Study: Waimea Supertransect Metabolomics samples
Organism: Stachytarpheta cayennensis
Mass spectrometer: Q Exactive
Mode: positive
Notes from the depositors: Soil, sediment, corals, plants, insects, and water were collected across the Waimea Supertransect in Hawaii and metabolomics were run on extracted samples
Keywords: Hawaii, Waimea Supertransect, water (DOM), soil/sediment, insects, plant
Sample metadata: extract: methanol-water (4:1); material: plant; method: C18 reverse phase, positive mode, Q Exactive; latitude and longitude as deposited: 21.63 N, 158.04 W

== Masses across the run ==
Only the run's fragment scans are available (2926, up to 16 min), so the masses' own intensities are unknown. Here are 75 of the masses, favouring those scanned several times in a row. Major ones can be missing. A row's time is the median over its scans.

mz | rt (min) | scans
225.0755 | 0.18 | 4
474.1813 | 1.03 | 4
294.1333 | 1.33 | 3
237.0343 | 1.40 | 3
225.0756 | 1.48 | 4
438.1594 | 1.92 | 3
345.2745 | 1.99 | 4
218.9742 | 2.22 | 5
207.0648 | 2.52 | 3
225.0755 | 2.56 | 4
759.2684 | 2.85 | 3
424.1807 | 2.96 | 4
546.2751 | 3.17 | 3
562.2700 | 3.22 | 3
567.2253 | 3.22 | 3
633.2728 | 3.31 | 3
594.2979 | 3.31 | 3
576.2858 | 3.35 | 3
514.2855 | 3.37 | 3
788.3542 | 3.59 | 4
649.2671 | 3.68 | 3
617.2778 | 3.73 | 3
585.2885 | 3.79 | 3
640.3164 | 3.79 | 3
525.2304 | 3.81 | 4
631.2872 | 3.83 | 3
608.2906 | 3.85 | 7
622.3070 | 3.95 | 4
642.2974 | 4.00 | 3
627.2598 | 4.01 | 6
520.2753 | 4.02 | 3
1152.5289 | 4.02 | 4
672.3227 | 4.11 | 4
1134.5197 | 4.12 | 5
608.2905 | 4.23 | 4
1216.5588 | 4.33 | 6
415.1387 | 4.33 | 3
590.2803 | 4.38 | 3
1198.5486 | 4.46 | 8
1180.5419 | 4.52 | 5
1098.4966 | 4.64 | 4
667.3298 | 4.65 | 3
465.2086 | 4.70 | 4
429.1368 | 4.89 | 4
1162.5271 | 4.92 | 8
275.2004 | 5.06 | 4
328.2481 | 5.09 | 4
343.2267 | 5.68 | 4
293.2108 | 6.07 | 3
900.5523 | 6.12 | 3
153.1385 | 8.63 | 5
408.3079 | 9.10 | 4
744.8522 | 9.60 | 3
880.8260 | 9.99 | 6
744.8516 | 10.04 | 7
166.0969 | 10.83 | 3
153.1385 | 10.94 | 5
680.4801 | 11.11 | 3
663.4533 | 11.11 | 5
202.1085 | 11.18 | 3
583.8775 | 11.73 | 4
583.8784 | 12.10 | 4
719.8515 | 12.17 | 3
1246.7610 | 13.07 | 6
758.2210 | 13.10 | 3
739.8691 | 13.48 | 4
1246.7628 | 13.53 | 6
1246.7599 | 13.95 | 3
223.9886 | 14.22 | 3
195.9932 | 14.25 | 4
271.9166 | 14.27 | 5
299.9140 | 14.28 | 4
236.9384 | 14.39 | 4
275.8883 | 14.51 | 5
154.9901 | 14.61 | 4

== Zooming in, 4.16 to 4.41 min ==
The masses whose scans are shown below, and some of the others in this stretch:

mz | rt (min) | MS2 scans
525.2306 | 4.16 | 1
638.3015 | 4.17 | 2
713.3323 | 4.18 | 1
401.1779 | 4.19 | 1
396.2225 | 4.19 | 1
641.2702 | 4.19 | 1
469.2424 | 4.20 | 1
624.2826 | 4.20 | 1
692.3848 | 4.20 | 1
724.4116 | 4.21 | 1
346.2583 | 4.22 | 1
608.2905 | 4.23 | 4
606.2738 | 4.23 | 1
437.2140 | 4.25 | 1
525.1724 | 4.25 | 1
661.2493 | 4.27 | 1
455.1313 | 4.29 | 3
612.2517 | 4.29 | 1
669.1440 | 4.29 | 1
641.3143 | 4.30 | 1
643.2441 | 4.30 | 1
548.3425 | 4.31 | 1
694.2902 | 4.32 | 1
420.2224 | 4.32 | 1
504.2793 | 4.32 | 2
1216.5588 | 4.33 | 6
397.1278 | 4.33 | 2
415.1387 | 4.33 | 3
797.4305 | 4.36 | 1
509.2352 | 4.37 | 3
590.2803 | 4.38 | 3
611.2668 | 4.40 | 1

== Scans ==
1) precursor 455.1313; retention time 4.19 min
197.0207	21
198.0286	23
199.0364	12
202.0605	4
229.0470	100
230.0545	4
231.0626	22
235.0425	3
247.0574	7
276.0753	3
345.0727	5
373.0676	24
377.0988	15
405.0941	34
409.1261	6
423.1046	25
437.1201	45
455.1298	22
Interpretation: Best ion formula, uncertain: C22H24NaO9+. Estimated probability 0.66.
Assigned peaks:
  197.0207 = C10H6NaO3+
  198.0286 = C10H7NaO3+•
  199.0364 = C10H8NaO3+
  229.0470 = C11H10NaO4+
  231.0626 = C11H12NaO4+
  247.0574 = C11H12NaO5+
  409.1261 = C21H22NaO7+ loss of CH2O2
  423.1046 = C21H20NaO8+ loss of CH4O
  437.1201 = C22H22NaO8+ loss of H2O
  455.1298 = C22H24NaO9+ precursor

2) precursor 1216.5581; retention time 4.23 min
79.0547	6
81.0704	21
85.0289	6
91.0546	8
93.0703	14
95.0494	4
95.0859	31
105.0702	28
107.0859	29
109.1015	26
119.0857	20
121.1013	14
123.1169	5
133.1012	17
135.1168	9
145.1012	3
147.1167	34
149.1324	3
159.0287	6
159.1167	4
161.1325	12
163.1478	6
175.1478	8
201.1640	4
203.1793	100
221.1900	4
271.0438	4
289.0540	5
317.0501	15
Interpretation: Fragments with one fitting formula: 161.1325 C12H17+, 147.1167 C11H15+, 135.1168 C10H15+, 133.1012 C10H13+, 121.1013 C9H13+, 119.0857 C9H11+, 109.1015 C8H13+, 107.0859 C8H11+, 105.0702 C8H9+, 95.0859 C7H11+, 93.0703 C7H9+, 91.0546 C7H7+, 85.0289 C4H5O2+, 81.0704 C6H9+, 79.0547 C6H7+. No confident formula. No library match.

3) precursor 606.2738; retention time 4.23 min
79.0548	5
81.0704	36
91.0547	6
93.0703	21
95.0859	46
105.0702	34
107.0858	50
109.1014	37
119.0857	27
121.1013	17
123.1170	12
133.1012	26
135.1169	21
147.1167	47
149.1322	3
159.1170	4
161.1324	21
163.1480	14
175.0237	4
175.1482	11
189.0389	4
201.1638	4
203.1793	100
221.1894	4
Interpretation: Likely formula C27H40O14 ([M+NH4]+, ion C27H44NO14+). Estimated probability 0.89.
Assigned peaks:
  79.0548 = C6H7+
  81.0704 = C6H9+
  91.0547 = C7H7+
  93.0703 = C7H9+
  95.0859 = C7H11+
  105.0702 = C8H9+
  107.0858 = C8H11+
  109.1014 = C8H13+
  119.0857 = C9H11+
  121.1013 = C9H13+
  123.1170 = C9H15+
  133.1012 = C10H13+
  135.1169 = C10H15+
  147.1167 = C11H15+
  161.1324 = C12H17+
  163.1480 = C12H19+
  175.0237 = C6H7O6+
  175.1482 = C13H19+
  189.0389 = C7H9O6+
  203.1793 = C15H23+

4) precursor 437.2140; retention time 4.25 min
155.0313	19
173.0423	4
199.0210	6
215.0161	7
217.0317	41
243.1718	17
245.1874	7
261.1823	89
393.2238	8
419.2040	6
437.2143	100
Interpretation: Likely formula C21H34O8 ([M+Na]+, ion C21H34NaO8+). Estimated probability 0.99.
Assigned peaks:
  155.0313 = C5H8NaO4+
  173.0423 = C5H10NaO5+
  199.0210 = C6H8NaO6+
  215.0161 = C6H8NaO7+
  217.0317 = C6H10NaO7+
  243.1718 = C15H24NaO+
  245.1874 = C15H26NaO+
  261.1823 = C15H26NaO2+
  419.2040 = C21H32NaO7+ loss of H2O
  437.2143 = C21H34NaO8+ precursor

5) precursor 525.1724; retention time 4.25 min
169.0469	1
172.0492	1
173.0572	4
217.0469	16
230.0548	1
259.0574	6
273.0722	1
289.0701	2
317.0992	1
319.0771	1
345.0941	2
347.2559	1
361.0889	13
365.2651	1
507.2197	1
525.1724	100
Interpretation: Best ion formula, uncertain: C26H30NaO10+. Estimated probability 0.57.
Assigned peaks:
  173.0572 = C9H10NaO2+
  217.0469 = C10H10NaO4+
  259.0574 = C12H12NaO5+
  345.0941 = C16H18NaO7+
  361.0889 = C16H18NaO8+
  525.1724 = C26H30NaO10+ precursor

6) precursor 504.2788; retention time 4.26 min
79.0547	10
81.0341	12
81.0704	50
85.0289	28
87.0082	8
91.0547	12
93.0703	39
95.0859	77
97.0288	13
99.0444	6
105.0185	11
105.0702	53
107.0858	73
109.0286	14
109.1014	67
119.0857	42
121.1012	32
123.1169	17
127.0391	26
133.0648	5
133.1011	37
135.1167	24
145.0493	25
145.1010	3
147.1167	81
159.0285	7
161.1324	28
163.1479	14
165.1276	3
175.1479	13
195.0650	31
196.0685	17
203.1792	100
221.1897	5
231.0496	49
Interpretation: Likely formula C24H38O10 ([M+NH4]+, ion C24H42NO10+). Estimated probability 0.99.
Assigned peaks:
  79.0547 = C6H7+
  81.0341 = C5H5O+
  81.0704 = C6H9+
  85.0289 = C4H5O2+
  87.0082 = C3H3O3+
  91.0547 = C7H7+
  93.0703 = C7H9+
  95.0859 = C7H11+
  97.0288 = C5H5O2+
  99.0444 = C5H7O2+
  105.0185 = C3H5O4+
  105.0702 = C8H9+
  107.0858 = C8H11+
  109.0286 = C6H5O2+
  109.1014 = C8H13+
  119.0857 = C9H11+
  121.1012 = C9H13+
  123.1169 = C9H15+
  127.0391 = C6H7O3+
  133.0648 = C9H9O+
  133.1011 = C10H13+
  135.1167 = C10H15+
  145.0493 = C6H9O4+
  147.1167 = C11H15+
  159.0285 = C6H7O5+
  161.1324 = C12H17+
  163.1479 = C12H19+
  175.1479 = C13H19+
  195.0650 = C10H11O4+
  203.1792 = C15H23+
  221.1897 = C15H25O+
  231.0496 = C9H11O7+

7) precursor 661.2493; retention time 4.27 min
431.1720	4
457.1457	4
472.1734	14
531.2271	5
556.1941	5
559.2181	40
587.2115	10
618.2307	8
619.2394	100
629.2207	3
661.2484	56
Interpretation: Losses from the precursor: C2H2O to 619.2394. No confident formula. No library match.

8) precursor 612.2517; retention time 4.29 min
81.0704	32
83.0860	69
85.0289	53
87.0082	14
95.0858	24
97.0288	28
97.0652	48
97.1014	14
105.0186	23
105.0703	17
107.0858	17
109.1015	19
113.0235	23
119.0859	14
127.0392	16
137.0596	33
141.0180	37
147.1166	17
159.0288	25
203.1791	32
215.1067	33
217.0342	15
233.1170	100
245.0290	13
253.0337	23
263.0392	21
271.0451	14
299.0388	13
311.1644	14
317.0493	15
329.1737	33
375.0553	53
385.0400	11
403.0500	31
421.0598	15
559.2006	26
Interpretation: Fragments with one fitting formula: 147.1166 C11H15+, 127.0392 C6H7O3+, 119.0859 C9H11+, 113.0235 C5H5O3+, 109.1015 C8H13+, 107.0858 C8H11+, 105.0703 C8H9+, 105.0186 C3H5O4+, 97.1014 C7H13+, 97.0652 C6H9O+, 97.0288 C5H5O2+, 95.0858 C7H11+, 87.0082 C3H3O3+, 85.0289 C4H5O2+, 83.0860 C6H11+, 81.0704 C6H9+. No confident formula. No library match.

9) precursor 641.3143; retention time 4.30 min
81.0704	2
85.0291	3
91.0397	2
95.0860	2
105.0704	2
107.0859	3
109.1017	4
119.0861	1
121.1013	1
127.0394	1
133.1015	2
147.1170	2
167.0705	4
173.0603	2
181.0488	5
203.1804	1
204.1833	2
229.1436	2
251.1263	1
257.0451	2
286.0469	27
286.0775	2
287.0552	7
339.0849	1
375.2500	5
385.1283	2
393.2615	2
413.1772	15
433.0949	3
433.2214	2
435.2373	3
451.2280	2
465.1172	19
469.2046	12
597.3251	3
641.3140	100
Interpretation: Losses from the precursor: CO2 to 597.3251. Fragments with one fitting formula: 147.1170 C11H15+, 133.1015 C10H13+, 121.1013 C9H13+, 119.0861 C9H11+, 109.1017 C8H13+, 107.0859 C8H11+, 105.0704 C8H9+, 95.0860 C7H11+, 85.0291 C4H5O2+, 81.0704 C6H9+. No confident formula. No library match.

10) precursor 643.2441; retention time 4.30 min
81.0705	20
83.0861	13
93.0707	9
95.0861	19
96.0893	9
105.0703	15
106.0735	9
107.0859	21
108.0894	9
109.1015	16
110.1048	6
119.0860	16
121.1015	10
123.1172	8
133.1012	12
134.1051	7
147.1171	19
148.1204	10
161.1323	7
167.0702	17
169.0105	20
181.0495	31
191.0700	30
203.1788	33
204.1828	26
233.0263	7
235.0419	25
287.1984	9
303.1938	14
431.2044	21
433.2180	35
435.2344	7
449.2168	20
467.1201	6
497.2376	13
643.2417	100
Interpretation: Fragments with one fitting formula: 161.1323 C12H17+, 147.1171 C11H15+, 133.1012 C10H13+, 123.1172 C9H15+, 121.1015 C9H13+, 119.0860 C9H11+, 109.1015 C8H13+, 107.0859 C8H11+, 105.0703 C8H9+, 95.0861 C7H11+, 83.0861 C6H11+, 81.0705 C6H9+. No confident formula. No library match.

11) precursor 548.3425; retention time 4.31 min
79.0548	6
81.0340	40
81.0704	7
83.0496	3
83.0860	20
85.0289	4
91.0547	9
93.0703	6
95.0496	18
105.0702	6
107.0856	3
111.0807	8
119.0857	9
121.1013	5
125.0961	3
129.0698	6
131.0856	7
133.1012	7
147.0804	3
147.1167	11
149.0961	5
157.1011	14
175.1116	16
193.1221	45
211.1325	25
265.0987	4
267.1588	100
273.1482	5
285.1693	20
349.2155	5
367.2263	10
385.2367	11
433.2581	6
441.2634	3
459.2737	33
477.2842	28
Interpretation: Likely formula C27H46O10 ([M+NH4]+, ion C27H50NO10+). Estimated probability 0.90.
Assigned peaks:
  79.0548 = C6H7+
  81.0340 = C5H5O+
  81.0704 = C6H9+
  83.0860 = C6H11+
  85.0289 = C4H5O2+
  91.0547 = C7H7+
  93.0703 = C7H9+
  95.0496 = C6H7O+
  105.0702 = C8H9+
  111.0807 = C7H11O+
  119.0857 = C9H11+
  121.1013 = C9H13+
  129.0698 = C10H9+
  131.0856 = C10H11+
  133.1012 = C10H13+
  147.1167 = C11H15+
  149.0961 = C10H13O+
  157.1011 = C12H13+
  175.1116 = C12H15O+
  193.1221 = C12H17O2+
  211.1325 = C12H19O3+
  267.1588 = C15H23O4+
  273.1482 = C17H21O3+
  285.1693 = C15H25O5+
  385.2367 = C24H33O4+
  433.2581 = C25H37O6+
  459.2737 = C27H39O6+
  477.2842 = C27H41O7+

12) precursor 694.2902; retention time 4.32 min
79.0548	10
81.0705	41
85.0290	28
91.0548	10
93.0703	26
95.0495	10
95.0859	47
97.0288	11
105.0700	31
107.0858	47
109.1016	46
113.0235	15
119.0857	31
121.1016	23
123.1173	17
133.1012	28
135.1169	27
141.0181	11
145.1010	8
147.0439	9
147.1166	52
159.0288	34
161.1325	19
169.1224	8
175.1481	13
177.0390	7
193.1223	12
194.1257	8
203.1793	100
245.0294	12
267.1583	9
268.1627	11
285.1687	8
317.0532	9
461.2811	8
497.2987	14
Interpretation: Candidate ion formulas, none certain: C30H48NO17+, score 0.88. If right, neutral C30H44O17, [M+NH4]+. Assuming C30H48NO17+: fragments: 245.0294 C9H9O8+, 203.1793 C15H23+, 193.1223 C12H17O2+, 177.0390 C6H9O6+, 175.1481 C13H19+, 169.1224 C10H17O2+, 161.1325 C12H17+, 159.0288 C6H7O5+, 147.1166 C11H15+, 147.0439 C9H7O2+, 145.1010 C11H13+, 141.0181 C6H5O4+, 135.1169 C10H15+, 133.1012 C10H13+, 123.1173 C9H15+, 121.1016 C9H13+, 119.0857 C9H11+, 113.0235 C5H5O3+, 109.1016 C8H13+, 107.0858 C8H11+, 105.0700 C8H9+, 97.0288 C5H5O2+, 95.0859 C7H11+, 95.0495 C6H7O+, 93.0703 C7H9+, 91.0548 C7H7+, 85.0290 C4H5O2+, 81.0705 C6H9+, 79.0548 C6H7+. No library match.

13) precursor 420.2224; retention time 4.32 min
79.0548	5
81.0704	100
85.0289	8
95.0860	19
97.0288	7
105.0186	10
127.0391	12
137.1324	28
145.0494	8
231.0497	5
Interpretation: Likely formula C19H30O9 ([M+NH4]+, ion C19H34NO9+). Estimated probability 0.98.
Ranked candidates for C19H30O9 [M+NH4]+:
  C=CC(C)(CCC=C(C)C)OC1OC(COC(=O)CC(=O)O)C(O)C(O)C1O: 0.44
  CC(C)=CCCC(C)=CCOC1OC(COC(=O)CC(=O)O)C(O)C(O)C1O: 0.33
  other: 0.23
Assigned peaks:
  79.0548 = C6H7+
  81.0704 = C6H9+
  85.0289 = C4H5O2+
  95.0860 = C7H11+
  97.0288 = C5H5O2+
  105.0186 = C3H5O4+
  127.0391 = C6H7O3+
  137.1324 = C10H17+
  145.0494 = C6H9O4+
  231.0497 = C9H11O7+

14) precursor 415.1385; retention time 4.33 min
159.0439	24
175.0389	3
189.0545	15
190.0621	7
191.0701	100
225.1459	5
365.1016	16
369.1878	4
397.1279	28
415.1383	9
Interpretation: Composition C22H23O8+; not identified further. Estimated probability 1.00.
Assigned peaks:
  159.0439 = C10H7O2+
  189.0545 = C11H9O3+
  191.0701 = C11H11O3+
  365.1016 = C21H17O6+
  397.1279 = C22H21O7+ loss of H2O
  415.1383 = C22H23O8+ precursor

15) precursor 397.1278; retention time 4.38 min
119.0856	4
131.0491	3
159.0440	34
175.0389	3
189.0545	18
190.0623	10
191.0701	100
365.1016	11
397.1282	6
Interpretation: Composition C22H21O7+; not identified further. Estimated probability 0.99.
Assigned peaks:
  159.0440 = C10H7O2+
  189.0545 = C11H9O3+
  191.0701 = C11H11O3+
  365.1016 = C21H17O6+ loss of CH4O
  397.1282 = C22H21O7+ precursor

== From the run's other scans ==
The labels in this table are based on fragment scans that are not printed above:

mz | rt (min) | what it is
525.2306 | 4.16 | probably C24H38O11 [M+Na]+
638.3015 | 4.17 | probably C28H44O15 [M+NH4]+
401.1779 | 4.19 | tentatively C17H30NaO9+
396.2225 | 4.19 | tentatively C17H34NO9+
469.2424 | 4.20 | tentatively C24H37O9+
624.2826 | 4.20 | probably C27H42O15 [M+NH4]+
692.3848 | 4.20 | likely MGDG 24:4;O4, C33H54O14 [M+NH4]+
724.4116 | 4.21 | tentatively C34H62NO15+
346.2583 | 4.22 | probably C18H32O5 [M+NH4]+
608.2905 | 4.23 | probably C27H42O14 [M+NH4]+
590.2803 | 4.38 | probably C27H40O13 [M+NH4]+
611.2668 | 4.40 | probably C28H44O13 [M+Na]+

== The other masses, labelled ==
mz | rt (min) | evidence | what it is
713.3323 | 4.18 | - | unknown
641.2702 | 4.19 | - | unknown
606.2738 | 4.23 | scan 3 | probably C27H40O14 [M+NH4]+
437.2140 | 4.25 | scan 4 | probably C21H34O8 [M+Na]+
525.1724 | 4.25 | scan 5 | tentatively C26H30NaO10+
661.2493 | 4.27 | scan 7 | unknown
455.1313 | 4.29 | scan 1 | tentatively C22H24NaO9+
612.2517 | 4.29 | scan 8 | unknown
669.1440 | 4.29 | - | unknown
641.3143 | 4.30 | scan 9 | unknown
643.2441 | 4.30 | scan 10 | unknown
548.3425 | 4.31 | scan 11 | probably C27H46O10 [M+NH4]+
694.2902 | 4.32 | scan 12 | unknown
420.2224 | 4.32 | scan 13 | probably C19H30O9 [M+NH4]+
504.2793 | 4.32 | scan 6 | probably C24H38O10 [M+NH4]+
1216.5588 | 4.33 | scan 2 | unknown
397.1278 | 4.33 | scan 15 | C22H21O7+
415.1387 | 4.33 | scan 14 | C22H23O8+
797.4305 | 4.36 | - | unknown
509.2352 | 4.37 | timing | probably [M+Na]+ of the molecule that gives 504.2793 (C24H38O10)

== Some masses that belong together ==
- At 4.32 min, 2 masses probably come from one molecule, C24H38O10: 504.2793 [M+NH4]+ and 509.2352 [M+Na]+.